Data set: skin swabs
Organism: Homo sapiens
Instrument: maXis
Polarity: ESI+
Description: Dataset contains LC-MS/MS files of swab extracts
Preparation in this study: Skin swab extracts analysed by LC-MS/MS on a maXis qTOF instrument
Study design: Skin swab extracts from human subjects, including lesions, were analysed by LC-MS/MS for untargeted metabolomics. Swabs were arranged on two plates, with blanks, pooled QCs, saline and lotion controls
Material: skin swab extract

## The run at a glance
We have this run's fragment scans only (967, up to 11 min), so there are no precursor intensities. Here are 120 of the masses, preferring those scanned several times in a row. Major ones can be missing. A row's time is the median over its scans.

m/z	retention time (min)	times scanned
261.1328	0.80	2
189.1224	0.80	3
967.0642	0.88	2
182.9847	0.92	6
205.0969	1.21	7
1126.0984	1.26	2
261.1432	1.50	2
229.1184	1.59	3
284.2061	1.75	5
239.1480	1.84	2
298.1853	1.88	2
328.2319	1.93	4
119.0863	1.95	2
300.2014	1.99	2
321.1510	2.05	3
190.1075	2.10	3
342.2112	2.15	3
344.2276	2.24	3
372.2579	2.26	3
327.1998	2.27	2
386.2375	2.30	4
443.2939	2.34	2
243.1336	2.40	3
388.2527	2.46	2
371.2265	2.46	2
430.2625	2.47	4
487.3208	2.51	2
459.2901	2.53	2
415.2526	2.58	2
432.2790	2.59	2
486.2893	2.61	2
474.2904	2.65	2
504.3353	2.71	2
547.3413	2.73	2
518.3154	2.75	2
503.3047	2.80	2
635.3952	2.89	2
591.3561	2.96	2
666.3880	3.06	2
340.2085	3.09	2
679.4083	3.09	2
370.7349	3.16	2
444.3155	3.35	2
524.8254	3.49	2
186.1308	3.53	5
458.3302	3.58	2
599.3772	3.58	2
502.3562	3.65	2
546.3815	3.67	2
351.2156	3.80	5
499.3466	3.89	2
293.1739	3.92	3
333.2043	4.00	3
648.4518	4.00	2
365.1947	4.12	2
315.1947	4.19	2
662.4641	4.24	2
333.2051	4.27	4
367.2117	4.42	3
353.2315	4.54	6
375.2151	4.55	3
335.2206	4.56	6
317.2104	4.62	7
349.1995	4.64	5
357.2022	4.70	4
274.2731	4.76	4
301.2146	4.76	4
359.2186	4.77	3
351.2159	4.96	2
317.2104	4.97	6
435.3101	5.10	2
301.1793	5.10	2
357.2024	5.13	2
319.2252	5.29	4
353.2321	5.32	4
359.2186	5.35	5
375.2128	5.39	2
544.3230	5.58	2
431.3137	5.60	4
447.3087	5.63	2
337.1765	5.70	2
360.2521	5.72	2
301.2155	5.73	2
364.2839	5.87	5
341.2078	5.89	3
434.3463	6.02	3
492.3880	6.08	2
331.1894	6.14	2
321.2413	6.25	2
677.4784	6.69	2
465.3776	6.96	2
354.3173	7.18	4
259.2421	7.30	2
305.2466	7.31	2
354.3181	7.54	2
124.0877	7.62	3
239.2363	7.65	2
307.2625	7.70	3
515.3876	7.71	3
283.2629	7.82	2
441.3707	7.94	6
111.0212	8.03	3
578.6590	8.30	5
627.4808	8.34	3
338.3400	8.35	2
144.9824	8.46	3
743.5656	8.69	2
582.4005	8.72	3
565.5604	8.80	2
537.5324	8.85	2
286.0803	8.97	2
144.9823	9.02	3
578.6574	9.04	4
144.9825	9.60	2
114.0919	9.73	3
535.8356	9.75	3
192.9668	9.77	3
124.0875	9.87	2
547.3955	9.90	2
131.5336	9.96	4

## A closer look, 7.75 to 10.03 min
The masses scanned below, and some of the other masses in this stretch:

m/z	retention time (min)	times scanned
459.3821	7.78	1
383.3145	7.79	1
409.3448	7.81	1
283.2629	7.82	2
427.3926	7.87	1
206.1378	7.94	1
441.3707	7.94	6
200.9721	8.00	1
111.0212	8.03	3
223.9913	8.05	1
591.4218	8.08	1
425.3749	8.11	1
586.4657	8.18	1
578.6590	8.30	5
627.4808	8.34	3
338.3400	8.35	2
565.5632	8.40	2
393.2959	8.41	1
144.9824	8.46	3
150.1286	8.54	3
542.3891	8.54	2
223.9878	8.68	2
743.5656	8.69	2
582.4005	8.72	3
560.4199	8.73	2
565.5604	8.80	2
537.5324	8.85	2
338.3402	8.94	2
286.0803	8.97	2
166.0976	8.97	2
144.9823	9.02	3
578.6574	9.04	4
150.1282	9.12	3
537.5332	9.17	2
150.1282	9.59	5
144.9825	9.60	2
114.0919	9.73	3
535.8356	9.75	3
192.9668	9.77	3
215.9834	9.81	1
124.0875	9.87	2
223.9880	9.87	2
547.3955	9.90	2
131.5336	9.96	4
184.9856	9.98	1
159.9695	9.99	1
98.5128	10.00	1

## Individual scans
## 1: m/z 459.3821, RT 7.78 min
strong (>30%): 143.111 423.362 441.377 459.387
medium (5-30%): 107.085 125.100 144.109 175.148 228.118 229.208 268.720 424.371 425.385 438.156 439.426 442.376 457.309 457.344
Tentative composition C30H51O3+. Much of the strong signal is not assigned to this ion.

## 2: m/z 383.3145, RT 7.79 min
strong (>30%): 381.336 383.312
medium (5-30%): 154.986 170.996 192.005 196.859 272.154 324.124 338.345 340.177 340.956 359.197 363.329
Composition C21H44NaO4+; not identified further. Another ion of the same compound would help confirm this. Much of the strong signal is not assigned to this ion.

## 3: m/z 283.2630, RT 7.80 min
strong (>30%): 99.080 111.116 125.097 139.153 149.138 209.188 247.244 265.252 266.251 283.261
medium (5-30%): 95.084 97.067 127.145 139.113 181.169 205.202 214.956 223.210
Composition C18H35O2+; not identified further.

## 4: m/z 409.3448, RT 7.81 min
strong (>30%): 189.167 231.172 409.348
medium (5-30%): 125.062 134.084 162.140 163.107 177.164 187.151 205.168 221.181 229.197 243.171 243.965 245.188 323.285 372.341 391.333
Tentative composition C29H45O+. A better scan would help confirm this. Much of the strong signal is not assigned to this ion.

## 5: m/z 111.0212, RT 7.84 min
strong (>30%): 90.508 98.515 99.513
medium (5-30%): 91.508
Tentative composition C2H8O3P+. A better scan would help confirm this. Much of the strong signal is not assigned to this ion.

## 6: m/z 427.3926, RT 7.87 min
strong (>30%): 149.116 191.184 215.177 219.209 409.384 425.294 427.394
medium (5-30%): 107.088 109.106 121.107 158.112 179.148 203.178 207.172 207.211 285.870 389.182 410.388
Composition C30H51O+; not identified further.

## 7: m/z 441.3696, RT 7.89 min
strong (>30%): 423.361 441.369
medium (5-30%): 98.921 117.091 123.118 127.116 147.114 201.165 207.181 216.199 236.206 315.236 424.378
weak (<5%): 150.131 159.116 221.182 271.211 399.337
Tentative composition C30H49O2+.

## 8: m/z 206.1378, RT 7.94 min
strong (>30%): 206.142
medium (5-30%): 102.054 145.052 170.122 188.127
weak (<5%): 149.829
Neutral losses: H2O to 188.127. By mass alone: 102.054 C4H8NO2+.

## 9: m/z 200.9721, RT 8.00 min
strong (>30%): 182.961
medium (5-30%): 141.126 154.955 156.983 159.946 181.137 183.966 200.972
Neutral losses: H2O to 182.961, CO2 to 156.983. Candidate ion formulas, none certain: C4H6KN2O3S+ 0.11.

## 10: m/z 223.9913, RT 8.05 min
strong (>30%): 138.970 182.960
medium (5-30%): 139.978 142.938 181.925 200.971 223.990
Likely inorganic or metal-containing ion.

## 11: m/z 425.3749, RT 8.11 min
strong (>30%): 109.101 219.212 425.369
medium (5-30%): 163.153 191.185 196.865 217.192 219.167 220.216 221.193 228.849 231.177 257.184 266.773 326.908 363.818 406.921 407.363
Neutral losses: H2O to 407.363. Candidate ion formulas, none certain: C25H49N2O3+ 0.60. The first would be C25H48N2O3 as [M+H]+. Under C25H49N2O3+: fragment formulas: 407.363 C25H47N2O2+, 257.184 C13H25N2O3+, 219.212 C16H27+, 217.192 C11H25N2O2+, 109.101 C8H13+.

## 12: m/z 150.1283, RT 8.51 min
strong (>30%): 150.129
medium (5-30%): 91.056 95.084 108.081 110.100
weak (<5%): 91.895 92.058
Tentative composition C10H16N+.
Peak formulas, by exact mass: 150.129: precursor; 108.081: C7H10N+ loss of C3H6; 95.084: C7H11+ loss of C3H5N; 91.056: C7H7+ loss of C3H9N

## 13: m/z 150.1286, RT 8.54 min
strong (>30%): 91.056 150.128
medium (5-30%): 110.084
Composition C10H16N+; not identified further.
Peak formulas, by exact mass: 150.128: precursor; 91.056: C7H7+ loss of C3H9N

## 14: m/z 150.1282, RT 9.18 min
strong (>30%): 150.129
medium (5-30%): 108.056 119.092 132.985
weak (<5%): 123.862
Tentative composition C10H16N+. A better scan would help confirm this.

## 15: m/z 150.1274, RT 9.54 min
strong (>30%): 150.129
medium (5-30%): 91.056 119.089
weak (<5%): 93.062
Composition C10H16N+; not identified further. Class: Benzene and substituted derivatives.
Peak formulas, by exact mass: 150.129: precursor; 91.056: C7H7+ loss of C3H9N

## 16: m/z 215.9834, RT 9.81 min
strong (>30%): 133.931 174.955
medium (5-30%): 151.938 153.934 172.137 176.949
Likely inorganic or metal-containing ion.

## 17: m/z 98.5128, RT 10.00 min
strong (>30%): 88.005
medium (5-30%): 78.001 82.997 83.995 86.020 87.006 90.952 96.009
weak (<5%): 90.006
Not annotated.

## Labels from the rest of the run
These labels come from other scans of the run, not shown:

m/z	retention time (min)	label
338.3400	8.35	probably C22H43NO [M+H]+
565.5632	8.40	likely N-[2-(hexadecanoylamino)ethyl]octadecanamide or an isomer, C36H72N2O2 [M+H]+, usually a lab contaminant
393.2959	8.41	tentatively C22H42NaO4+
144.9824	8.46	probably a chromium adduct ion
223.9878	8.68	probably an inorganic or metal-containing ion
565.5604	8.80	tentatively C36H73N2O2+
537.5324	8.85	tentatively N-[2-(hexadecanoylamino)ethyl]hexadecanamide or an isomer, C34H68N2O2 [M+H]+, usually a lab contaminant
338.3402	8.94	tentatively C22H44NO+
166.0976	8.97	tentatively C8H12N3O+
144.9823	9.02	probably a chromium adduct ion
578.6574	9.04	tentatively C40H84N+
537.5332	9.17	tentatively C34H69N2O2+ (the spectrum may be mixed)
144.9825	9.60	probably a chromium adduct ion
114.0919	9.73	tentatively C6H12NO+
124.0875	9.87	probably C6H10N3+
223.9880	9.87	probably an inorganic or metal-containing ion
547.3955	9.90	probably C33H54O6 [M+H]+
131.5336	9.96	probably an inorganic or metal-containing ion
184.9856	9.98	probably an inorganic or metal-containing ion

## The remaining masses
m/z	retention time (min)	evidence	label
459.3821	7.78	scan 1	tentatively C30H51O3+ (the spectrum may be mixed)
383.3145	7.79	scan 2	probably C21H44NaO4+ (the spectrum may be mixed)
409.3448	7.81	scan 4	tentatively C29H45O+ (the spectrum may be mixed)
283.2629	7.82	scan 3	probably C18H35O2+
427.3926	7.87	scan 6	probably C30H51O+
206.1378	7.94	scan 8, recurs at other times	unlabelled (perhaps background, or a peak's tail)
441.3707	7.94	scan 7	tentatively C30H49O2+
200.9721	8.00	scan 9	unlabelled
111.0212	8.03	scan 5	tentatively C2H8O3P+ (the spectrum may be mixed)
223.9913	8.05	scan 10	probably an inorganic or metal-containing ion
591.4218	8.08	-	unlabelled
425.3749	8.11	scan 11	unlabelled
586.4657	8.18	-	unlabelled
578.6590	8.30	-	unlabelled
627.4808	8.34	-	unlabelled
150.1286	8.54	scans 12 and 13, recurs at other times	tentatively C10H16N+ (perhaps background, or a peak's tail)
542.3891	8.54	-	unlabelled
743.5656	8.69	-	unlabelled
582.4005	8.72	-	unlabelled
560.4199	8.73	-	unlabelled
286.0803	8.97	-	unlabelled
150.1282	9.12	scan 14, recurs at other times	tentatively C10H16N+ (perhaps background, or a peak's tail)
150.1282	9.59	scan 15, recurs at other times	C10H16N+ (perhaps background, or a peak's tail)
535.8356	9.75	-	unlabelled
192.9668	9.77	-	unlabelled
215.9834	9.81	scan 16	probably an inorganic or metal-containing ion
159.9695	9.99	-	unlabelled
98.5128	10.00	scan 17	unlabelled